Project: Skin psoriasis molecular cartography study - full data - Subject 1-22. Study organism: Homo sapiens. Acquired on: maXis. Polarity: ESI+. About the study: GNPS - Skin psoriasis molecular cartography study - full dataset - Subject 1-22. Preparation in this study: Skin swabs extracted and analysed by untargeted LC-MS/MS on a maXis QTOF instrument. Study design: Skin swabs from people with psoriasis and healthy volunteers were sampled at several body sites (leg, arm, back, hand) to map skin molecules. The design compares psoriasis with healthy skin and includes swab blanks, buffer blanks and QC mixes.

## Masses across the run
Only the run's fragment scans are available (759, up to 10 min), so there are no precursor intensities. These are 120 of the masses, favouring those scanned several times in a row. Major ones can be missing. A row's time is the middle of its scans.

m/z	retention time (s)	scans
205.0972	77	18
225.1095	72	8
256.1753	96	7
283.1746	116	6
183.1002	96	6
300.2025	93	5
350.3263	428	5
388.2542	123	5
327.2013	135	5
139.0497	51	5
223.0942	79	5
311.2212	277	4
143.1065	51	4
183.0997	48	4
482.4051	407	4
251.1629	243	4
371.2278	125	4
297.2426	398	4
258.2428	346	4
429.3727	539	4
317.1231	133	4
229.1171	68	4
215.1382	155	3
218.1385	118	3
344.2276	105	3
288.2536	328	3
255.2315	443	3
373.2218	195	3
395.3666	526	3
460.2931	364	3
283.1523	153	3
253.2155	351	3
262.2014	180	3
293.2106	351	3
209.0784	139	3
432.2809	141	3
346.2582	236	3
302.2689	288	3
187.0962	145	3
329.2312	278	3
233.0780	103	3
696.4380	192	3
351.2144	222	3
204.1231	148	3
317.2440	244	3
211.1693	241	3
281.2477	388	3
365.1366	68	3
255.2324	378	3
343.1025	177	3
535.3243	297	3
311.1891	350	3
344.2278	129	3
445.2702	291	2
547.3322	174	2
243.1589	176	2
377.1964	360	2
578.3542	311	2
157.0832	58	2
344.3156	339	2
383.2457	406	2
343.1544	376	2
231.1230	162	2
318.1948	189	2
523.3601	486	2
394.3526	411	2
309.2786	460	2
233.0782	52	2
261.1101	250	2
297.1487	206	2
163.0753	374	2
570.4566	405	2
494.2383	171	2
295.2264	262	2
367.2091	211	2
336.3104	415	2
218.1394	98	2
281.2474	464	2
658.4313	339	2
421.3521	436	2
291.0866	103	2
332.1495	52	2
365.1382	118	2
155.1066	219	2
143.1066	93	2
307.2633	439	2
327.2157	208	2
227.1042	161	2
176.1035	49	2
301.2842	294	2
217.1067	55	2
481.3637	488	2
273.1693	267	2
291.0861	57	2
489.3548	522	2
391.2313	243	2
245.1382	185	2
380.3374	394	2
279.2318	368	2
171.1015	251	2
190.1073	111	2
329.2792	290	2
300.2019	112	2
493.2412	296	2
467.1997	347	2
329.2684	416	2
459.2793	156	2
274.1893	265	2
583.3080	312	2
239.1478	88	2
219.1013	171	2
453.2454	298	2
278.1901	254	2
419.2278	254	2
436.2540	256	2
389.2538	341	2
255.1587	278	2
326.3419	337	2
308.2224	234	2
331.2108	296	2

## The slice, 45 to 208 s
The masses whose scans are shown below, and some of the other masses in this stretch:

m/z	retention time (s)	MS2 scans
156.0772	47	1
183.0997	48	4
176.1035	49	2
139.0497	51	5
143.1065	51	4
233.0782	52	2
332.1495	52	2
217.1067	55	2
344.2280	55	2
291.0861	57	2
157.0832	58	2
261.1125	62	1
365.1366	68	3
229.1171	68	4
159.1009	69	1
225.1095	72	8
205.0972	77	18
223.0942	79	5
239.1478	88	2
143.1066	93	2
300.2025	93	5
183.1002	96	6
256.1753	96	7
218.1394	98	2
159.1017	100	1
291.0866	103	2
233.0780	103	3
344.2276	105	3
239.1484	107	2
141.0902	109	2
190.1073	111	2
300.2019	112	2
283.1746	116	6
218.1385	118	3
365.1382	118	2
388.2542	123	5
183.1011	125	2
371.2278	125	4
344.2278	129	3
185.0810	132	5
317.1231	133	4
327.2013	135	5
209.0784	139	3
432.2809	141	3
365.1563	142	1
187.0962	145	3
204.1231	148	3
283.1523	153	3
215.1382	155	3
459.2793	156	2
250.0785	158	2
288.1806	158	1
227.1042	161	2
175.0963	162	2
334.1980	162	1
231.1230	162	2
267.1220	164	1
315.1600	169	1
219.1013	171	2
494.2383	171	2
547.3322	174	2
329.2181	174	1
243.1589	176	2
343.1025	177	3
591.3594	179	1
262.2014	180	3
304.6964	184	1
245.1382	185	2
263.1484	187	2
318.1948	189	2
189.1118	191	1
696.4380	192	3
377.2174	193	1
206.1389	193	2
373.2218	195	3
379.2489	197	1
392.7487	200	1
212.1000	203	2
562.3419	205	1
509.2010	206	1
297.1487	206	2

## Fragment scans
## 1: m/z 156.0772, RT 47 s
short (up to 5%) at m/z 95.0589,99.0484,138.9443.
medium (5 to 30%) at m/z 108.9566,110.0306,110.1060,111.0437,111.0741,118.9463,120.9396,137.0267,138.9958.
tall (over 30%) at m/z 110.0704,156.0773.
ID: Likely formula C6H9N3O2 ([M+H]+, ion C6H10N3O2+).

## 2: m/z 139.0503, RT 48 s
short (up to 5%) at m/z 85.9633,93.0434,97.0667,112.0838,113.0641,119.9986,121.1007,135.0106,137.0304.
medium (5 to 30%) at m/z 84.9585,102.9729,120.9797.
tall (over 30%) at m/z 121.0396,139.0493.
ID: Likely formula C6H6N2O2 ([M+H]+, ion C6H7N2O2+). (p = 0.93).
Structure candidates for C6H6N2O2 [M+H]+, most likely first:
Urocanic acid, O=C(O)C=Cc1cnc[nH]1 0.29
2-aminonicotinic acid, Nc1ncccc1C(=O)O 0.10
Nicoxamat, O=C(NO)c1cccnc1 0.04
other 0.57
Peak assignments:
139.0493: C6H7N2O2+ precursor
121.0396: C6H5N2O+ (loss of H2O)
93.0434: C5H5N2+ (loss of CH2O2)

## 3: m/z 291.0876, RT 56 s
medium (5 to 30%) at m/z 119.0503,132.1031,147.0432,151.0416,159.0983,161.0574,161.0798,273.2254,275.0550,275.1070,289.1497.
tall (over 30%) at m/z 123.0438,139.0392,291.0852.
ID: Ion formula C15H15O6+; adduct and structure open. (p = 0.97).
Structure candidates for C15H14O6 [M+H]+, most likely first:
epicatechin, Oc1cc(O)c2c(c1)OC(c1ccc(O)c(O)c1)C(O)C2 0.26
2-(2,3-dihydroxyphenyl)-3,4-dihydro-2H-chromene-3,5,7-triol, Oc1cc(O)c2c(c1)OC(c1cccc(O)c1O)C(O)C2 0.04
other 0.70
Peak assignments:
291.0852: C15H15O6+ precursor
275.0550: C14H11O6+ (loss of CH4)
147.0432: C9H7O2+
139.0392: C7H7O3+
123.0438: C7H7O2+

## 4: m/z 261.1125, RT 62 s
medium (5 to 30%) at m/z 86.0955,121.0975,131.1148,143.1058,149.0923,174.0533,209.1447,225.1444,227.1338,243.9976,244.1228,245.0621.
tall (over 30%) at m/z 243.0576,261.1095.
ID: Not annotated.

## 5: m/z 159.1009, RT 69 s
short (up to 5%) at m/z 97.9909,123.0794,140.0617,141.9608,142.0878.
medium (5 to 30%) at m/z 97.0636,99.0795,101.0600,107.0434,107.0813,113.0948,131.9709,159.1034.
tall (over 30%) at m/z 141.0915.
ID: Likely formula C8H14O3 ([M+H]+, ion C8H15O3+). (p = 0.94).
Structure candidates for C8H14O3 [M+H]+, most likely first:
7-keto-n-caprylic acid, CC(=O)CCCCCC(=O)O 0.10
other 0.90
Peak assignments:
141.0915: C8H13O2+ (loss of H2O)
123.0794: C8H11O+ (loss of 2 H2O)
113.0948: C7H13O+ (loss of CH2O2)
101.0600: C5H9O2+ (loss of C3H6O)
99.0795: C6H11O+ (loss of C2H4O2)
97.0636: C6H9O+ (loss of C2H6O2)

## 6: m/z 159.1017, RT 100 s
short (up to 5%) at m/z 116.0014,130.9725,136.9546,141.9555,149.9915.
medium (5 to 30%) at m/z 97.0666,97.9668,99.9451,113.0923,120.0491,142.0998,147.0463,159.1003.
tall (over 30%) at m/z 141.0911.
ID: Likely formula C8H14O3 ([M+H]+, ion C8H15O3+). (p = 0.99).
Peak assignments:
159.1003: C8H15O3+ precursor
141.0911: C8H13O2+ (loss of H2O)

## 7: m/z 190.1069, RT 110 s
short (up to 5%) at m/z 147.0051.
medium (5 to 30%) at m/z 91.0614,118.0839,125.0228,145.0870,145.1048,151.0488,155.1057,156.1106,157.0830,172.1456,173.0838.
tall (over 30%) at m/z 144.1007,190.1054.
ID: Ion formula C8H16NO4+; adduct and structure open. (p = 0.99).
Peak assignments:
190.1054: C8H16NO4+ precursor
144.1007: C7H14NO2+ (loss of CH2O2)

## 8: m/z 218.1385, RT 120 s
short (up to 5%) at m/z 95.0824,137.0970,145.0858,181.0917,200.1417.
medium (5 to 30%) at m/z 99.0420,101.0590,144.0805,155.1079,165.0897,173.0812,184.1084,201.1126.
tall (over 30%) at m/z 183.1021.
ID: Likely formula C10H16O4 ([M+NH4]+, ion C10H20NO4+). (p = 0.94).
Structure candidates for C10H16O4 [M+NH4]+, most likely first:
6,9-dioxo-decanoic acid, CC(=O)CCC(=O)CCCCC(=O)O 0.23
other 0.77
Peak assignments:
201.1126: C10H17O4+ (loss of NH3)
183.1021: C10H15O3+ (loss of H2O + NH3)
173.0812: C8H13O4+ (loss of C2H7N)
165.0897: C10H13O2+ (loss of 2 H2O + NH3)
101.0590: C5H9O2+

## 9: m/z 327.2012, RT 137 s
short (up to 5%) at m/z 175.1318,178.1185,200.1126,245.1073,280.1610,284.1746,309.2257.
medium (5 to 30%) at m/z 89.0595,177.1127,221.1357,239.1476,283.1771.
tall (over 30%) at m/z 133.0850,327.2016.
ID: heptaethylene glycol, OCCOCCOCCOCCOCCOCCOCCO; C14H30O8, [M+H]+. No standard was run. (p = 0.92).
Structure candidates for C14H30O8 [M+H]+, most likely first:
heptaethylene glycol, OCCOCCOCCOCCOCCOCCOCCO 0.92
other 0.08
Peak assignments:
327.2016: C14H31O8+ precursor
239.1476: C10H23O6+ (*OCCOCCOCCOCCOCCO)
177.1127: C8H17O4+ (*CCOCCOCCOCCO)
133.0850: C6H13O3+ (*CCOCCOCCO)
89.0595: C4H9O2+ (*CCOCCO)

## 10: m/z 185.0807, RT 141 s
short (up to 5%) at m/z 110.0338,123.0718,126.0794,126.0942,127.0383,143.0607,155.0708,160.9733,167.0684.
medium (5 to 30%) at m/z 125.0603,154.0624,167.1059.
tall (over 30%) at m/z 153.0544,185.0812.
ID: Likely formula C9H12O4 ([M+H]+, ion C9H13O4+). (p = 0.92).
Structure candidates for C9H12O4 [M+H]+, most likely first:
3,4,5-Trimethoxyphenol, COc1cc(O)cc(OC)c1OC 0.35
2,4,5-trimethoxyphenol, COc1cc(OC)c(OC)cc1O 0.11
COC(=O)C1=C(O)C(C)C=C(O)C1 0.03
other 0.51
Peak assignments:
185.0812: C9H13O4+ precursor
155.0708: C8H11O3+ (loss of CH2O)
154.0624: C8H10O3+•
153.0544: C8H9O3+ (loss of CH4O)
127.0383: C6H7O3+ (loss of C3H6O)
125.0603: C7H9O2+ (loss of C2H4O2)

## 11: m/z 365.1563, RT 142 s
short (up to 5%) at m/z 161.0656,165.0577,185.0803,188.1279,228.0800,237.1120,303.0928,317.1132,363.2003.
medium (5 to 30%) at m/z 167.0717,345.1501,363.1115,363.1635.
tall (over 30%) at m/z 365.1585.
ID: Ion formula probably C14H30KO8+. Another ion of the same compound would help confirm this.

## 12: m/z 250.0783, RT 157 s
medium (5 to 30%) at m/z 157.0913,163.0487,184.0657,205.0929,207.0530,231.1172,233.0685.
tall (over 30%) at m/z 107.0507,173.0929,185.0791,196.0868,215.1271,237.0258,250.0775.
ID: Unassigned.

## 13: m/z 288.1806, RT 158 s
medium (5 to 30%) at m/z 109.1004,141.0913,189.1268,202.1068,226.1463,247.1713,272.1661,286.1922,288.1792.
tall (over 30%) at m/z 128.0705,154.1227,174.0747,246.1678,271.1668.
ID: Ion formula probably C14H26NO5+. This scan alone may not settle the call.

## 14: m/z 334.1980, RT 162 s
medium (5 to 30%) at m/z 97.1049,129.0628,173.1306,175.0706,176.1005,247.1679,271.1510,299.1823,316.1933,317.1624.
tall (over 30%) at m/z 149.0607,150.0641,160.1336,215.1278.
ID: Ion formula probably C14H28N3O6+. This scan alone may not settle the call.

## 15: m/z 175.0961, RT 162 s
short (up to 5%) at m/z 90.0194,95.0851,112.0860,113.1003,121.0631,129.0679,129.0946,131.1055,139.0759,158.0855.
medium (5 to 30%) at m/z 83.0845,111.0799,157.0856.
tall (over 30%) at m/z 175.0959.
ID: Ion formula C8H15O4+; adduct and structure open. (p = 1.00). Likely class: Fatty Acyls.
Peak assignments:
175.0959: C8H15O4+ precursor
157.0856: C8H13O3+ (loss of H2O)
139.0759: C8H11O2+ (loss of 2 H2O)
131.1055: C7H15O2+ (loss of CO2)
111.0799: C7H11O+ (loss of CH2O2 + H2O)
95.0851: C7H11+ (loss of CH4O4)
83.0845: C6H11+ (loss of C2H4O4)

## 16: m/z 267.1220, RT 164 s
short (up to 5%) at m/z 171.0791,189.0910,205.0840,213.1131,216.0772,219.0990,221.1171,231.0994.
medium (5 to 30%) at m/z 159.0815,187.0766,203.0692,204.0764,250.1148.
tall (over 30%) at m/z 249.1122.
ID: Ion formula C14H19O5+; adduct and structure open. (p = 1.00).
Peak assignments:
249.1122: C14H17O4+ (loss of H2O)
231.0994: C14H15O3+ (loss of 2 H2O)
203.0692: C12H11O3+

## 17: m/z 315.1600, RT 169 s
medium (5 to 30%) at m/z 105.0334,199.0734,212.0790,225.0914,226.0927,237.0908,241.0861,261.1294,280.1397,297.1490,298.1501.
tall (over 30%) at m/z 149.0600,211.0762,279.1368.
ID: Ion formula C19H23O4+; adduct and structure open. (p = 1.00).
Peak assignments:
297.1490: C19H21O3+ (loss of H2O)
279.1368: C19H19O2+ (loss of 2 H2O)
241.0861: C15H13O3+ (loss of C4H10O)
237.0908: C16H13O2+
225.0914: C15H13O2+ (loss of C4H10O2)
211.0762: C14H11O2+
199.0734: C13H11O2+
149.0600: C9H9O2+
105.0334: C7H5O+

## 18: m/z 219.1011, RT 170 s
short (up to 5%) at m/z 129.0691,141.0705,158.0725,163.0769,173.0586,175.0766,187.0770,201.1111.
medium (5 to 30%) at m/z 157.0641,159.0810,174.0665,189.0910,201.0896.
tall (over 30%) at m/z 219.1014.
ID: Ion formula C13H15O3+; adduct and structure open. (p = 1.00).
Peak assignments:
219.1014: C13H15O3+ precursor
201.0896: C13H13O2+ (loss of H2O)
189.0910: C12H13O2+ (loss of CH2O)
174.0665: C11H10O2+•
173.0586: C11H9O2+ (loss of C2H6O)
159.0810: C11H11O+ (loss of C2H4O2)
158.0725: C11H10O+•
157.0641: C11H9O+ (loss of C2H6O2)
141.0705: C11H9+ (loss of C2H6O3)
129.0691: C10H9+ (loss of C3H6O3)

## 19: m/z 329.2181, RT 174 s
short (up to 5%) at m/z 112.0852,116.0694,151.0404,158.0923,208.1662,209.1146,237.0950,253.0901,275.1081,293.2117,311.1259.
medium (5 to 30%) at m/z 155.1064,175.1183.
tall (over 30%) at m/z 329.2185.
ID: Likely formula C15H28N4O4 ([M+H]+, ion C15H29N4O4+). (p = 0.98). Likely class: Carboxylic acids and derivatives.
Structure candidates for C15H28N4O4 [M+H]+, most likely first:
CCCCCC(=O)CCC(=O)NC(CCCNC(=N)N)C(=O)O (in silico) 0.13
CC(=O)CCCCCCC(=O)NC(CCCN=C(N)N)C(=O)O 0.03
CCCCCCC(=O)CC(=O)NC(CCCNC(=N)N)C(=O)O (in silico) 0.03
other 0.81
Peak assignments:
329.2185: C15H29N4O4+ precursor
209.1146: C10H15N3O2+•
208.1662: C8H22N3O3+
175.1183: C6H15N4O2+
158.0923: C6H12N3O2+
155.1064: C9H15O2+
116.0694: C5H10NO2+

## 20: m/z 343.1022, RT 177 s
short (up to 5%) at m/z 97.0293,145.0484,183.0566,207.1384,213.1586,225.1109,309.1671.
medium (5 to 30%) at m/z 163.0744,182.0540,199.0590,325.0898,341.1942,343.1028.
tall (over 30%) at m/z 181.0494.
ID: Ion formula C15H19O9+; adduct and structure open. (p = 0.99).
Peak assignments:
343.1028: C15H19O9+ precursor
325.0898: C15H17O8+ (loss of H2O)
199.0590: C9H11O5+
181.0494: C9H9O4+
163.0744: C10H11O2+

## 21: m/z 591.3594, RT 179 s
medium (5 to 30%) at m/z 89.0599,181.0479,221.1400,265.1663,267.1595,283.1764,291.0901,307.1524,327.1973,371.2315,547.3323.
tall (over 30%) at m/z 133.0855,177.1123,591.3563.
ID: [M+H]+ of C26H54O14, probably HO-PEG13-OH, OCCOCCOCCOCCOCCOCCOCCOCCOCCOCCOCCOCCOCCO. (p = 0.83). Likely class: Organooxygen compounds.
Structure candidates for C26H54O14 [M+H]+, most likely first:
HO-PEG13-OH, OCCOCCOCCOCCOCCOCCOCCOCCOCCOCCOCCOCCOCCO 0.83
other 0.17
Peak assignments:
591.3563: C26H55O14+ precursor
547.3323: C24H51O13+ (loss of C2H4O)
307.1524: C17H23O5+
291.0901: C8H19O11+
283.1764: C12H27O7+ (*OCCOCCOCCOCCOCCOCCO)
267.1595: C15H23O4+
181.0479: C9H9O4+
177.1123: C8H17O4+ (*CCOCCOCCOCCO)
133.0855: C6H13O3+ (*CCOCCOCCO)
89.0599: C4H9O2+ (*CCOCCO)

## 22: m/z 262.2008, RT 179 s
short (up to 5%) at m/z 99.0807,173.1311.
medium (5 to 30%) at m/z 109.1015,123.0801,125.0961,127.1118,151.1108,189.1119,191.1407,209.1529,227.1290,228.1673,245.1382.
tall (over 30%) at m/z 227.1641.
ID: Likely formula C13H24O4 ([M+NH4]+, ion C13H28NO4+). (p = 0.98).
Peak assignments:
227.1641: C13H23O3+ (loss of H2O + NH3)
209.1529: C13H21O2+ (loss of 2 H2O + NH3)
189.1119: C9H17O4+ (loss of C4H11N)
173.1311: C13H17+
151.1108: C10H15O+
127.1118: C8H15O+
125.0961: C8H13O+
123.0801: C8H11O+
109.1015: C8H13+
99.0807: C6H11O+

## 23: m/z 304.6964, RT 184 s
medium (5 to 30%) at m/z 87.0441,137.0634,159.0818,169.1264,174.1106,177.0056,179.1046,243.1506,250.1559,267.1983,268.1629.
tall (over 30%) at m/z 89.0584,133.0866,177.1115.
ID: Fragments with one fitting formula: 89.0584 C4H9O2+, 87.0441 C4H7O2+.

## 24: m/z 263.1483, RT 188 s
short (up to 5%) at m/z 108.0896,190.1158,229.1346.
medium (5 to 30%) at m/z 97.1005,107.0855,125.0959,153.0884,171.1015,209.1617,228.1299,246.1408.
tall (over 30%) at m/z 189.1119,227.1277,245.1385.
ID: Likely formula C12H22O6 ([M+H]+, ion C12H23O6+). (p = 0.97).
Peak assignments:
245.1385: C12H21O5+ (loss of H2O)
227.1277: C12H19O4+ (loss of 2 H2O)
189.1119: C9H17O4+ (loss of C3H6O2)
171.1015: C9H15O3+ (loss of C3H8O3)
125.0959: C8H13O+
107.0855: C8H11+
97.1005: C7H13+

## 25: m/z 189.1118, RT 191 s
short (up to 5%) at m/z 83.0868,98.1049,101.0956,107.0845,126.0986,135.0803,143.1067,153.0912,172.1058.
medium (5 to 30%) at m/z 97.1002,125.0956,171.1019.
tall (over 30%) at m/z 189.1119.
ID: Neutral formula C9H16O4 ([M+H]+); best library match Azelaic acid, SMILES O=C(O)CCCCCCCC(=O)O. Class: Fatty Acyls.
Peak assignments:
189.1119: C9H17O4+ precursor
171.1019: C9H15O3+ (loss of H2O)
153.0912: C9H13O2+ (loss of 2 H2O)
143.1067: C8H15O2+ (loss of CH2O2)
135.0803: C9H11O+ (loss of 3 H2O)
125.0956: C8H13O+ (loss of CH2O2 + H2O)
107.0845: C8H11+
97.1002: C7H13+ (loss of C2H4O4)

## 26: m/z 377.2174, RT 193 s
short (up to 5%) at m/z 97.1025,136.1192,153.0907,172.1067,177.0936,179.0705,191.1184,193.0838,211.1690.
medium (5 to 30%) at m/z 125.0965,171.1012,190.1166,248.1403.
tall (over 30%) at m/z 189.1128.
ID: Appears at about the same time as scan 25, and the two masses fit one molecule, C9H16O4, as [M+H]+ there and [2M+H]+ here. So this ion is probably C18H33O8+.
Peak assignments:
248.1403: C15H20O3+•
189.1128: C9H17O4+
171.1012: C9H15O3+
125.0965: C8H13O+

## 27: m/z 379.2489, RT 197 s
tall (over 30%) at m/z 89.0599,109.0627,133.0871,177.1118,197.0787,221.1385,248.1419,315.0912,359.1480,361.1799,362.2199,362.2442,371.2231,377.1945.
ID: Neutral losses: NH3 to 362.2199. Fragments with one fitting formula: 89.0599 C4H9O2+.

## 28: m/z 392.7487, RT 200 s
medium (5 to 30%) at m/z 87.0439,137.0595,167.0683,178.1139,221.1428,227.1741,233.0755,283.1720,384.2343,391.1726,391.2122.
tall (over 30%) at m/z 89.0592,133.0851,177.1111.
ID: Fragments with one fitting formula: 89.0592 C4H9O2+, 87.0439 C4H7O2+.

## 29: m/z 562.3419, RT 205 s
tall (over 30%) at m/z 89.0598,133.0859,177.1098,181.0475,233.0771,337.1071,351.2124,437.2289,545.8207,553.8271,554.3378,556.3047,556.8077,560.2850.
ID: Fragments with one fitting formula: 89.0598 C4H9O2+.

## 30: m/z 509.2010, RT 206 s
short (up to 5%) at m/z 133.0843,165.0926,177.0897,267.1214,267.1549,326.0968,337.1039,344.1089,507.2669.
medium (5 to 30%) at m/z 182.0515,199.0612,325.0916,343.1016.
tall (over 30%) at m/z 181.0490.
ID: Likely formula C25H32O11 ([M+H]+, ion C25H33O11+). (p = 0.95). Likely class: Tannins.
Peak assignments:
343.1016: C15H19O9+
325.0916: C15H17O8+
267.1214: C14H19O5+
199.0612: C9H11O5+
181.0490: C9H9O4+

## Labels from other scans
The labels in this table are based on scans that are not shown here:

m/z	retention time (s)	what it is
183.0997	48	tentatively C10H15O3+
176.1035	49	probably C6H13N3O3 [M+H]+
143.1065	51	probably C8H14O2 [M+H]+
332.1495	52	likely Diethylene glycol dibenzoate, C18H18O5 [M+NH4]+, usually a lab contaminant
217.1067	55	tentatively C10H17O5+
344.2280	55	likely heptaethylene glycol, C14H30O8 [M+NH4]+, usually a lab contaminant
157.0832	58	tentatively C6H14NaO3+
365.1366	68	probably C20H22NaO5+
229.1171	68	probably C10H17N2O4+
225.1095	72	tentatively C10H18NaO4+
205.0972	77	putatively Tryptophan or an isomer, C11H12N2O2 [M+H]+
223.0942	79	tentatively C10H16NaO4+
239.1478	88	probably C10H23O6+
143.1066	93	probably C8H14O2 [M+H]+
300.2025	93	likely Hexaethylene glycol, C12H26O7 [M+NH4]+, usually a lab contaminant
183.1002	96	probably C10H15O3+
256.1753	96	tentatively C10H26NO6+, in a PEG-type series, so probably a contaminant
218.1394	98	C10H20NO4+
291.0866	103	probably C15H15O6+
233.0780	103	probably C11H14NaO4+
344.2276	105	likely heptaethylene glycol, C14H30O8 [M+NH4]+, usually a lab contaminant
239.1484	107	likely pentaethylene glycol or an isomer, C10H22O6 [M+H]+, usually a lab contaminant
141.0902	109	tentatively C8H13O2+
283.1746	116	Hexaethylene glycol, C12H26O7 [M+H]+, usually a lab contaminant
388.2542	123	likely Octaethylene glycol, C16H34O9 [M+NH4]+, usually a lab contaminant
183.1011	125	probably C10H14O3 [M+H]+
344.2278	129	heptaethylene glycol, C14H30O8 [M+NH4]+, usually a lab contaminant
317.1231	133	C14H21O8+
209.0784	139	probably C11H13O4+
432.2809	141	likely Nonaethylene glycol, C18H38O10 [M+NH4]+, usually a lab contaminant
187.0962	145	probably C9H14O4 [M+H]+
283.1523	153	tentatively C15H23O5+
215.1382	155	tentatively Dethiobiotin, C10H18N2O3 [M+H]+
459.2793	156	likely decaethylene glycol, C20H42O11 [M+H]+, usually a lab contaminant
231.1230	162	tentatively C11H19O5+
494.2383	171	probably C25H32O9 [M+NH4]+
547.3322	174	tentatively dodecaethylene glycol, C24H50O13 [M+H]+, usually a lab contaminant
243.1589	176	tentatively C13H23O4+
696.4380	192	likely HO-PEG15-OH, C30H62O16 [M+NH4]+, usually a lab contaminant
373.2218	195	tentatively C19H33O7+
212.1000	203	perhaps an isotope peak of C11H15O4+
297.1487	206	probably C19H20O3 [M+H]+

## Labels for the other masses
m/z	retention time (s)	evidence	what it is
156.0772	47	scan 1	probably C6H9N3O2 [M+H]+
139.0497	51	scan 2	probably C6H6N2O2 [M+H]+
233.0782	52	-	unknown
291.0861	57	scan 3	C15H15O6+
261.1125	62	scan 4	unknown
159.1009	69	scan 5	probably C8H14O3 [M+H]+
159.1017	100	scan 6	probably C8H14O3 [M+H]+
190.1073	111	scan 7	C8H16NO4+
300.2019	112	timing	probably [M+NH4]+ of the molecule that gives 283.1746 (Hexaethylene glycol), usually a lab contaminant
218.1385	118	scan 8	probably C10H16O4 [M+NH4]+
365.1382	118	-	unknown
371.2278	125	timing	probably [M+H]+ of the molecule that gives 388.2542 (likely Octaethylene glycol), usually a lab contaminant
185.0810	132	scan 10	probably C9H12O4 [M+H]+
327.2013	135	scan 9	heptaethylene glycol, C14H30O8 [M+H]+, usually a lab contaminant
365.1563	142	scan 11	tentatively C14H30KO8+
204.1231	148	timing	probably [M+NH4]+ of the molecule that gives 187.0962 (C9H14O4)
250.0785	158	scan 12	unknown
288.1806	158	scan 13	tentatively C14H26NO5+
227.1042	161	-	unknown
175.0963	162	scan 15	C8H15O4+
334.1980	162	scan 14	tentatively C14H28N3O6+
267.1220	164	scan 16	C14H19O5+
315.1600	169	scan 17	C19H23O4+
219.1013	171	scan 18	C13H15O3+
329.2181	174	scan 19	probably C15H28N4O4 [M+H]+
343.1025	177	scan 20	C15H19O9+
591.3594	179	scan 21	likely HO-PEG13-OH, C26H54O14 [M+H]+, usually a lab contaminant
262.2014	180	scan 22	probably C13H24O4 [M+NH4]+
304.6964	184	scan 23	unknown
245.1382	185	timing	probably [M+H-H2O]+ of the molecule that gives 263.1484 (C12H22O6)
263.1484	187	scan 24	probably C12H22O6 [M+H]+
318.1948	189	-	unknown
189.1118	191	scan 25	putatively Azelaic acid, C9H16O4 [M+H]+
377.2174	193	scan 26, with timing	probably [2M+H]+ of the molecule that gives 189.1118 (putatively Azelaic acid)
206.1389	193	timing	probably [M+NH4]+ of the molecule that gives 189.1118 (putatively Azelaic acid)
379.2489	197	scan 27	unknown
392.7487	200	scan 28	unknown
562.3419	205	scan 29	unknown
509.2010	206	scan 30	probably C25H32O11 [M+H]+

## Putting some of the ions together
- At 116 s, 2 masses probably come from one molecule, Hexaethylene glycol (C12H26O7), usually a lab contaminant: 283.1746 [M+H]+ and 300.2019 [M+NH4]+.
- At 123 s, 2 masses probably come from one molecule, likely Octaethylene glycol (C16H34O9), usually a lab contaminant: 388.2542 [M+NH4]+ and 371.2278 [M+H]+.
- At 145 s, 2 masses probably come from one molecule, C9H14O4: 187.0962 [M+H]+ and 204.1231 [M+NH4]+.
- At 187 s, 2 masses probably come from one molecule, C12H22O6: 263.1484 [M+H]+ and 245.1382 [M+H-H2O]+.
- At 191 s, 3 masses probably come from one molecule, putatively Azelaic acid (C9H16O4): 189.1118 [M+H]+, 206.1389 [M+NH4]+ and 377.2174 [2M+H]+.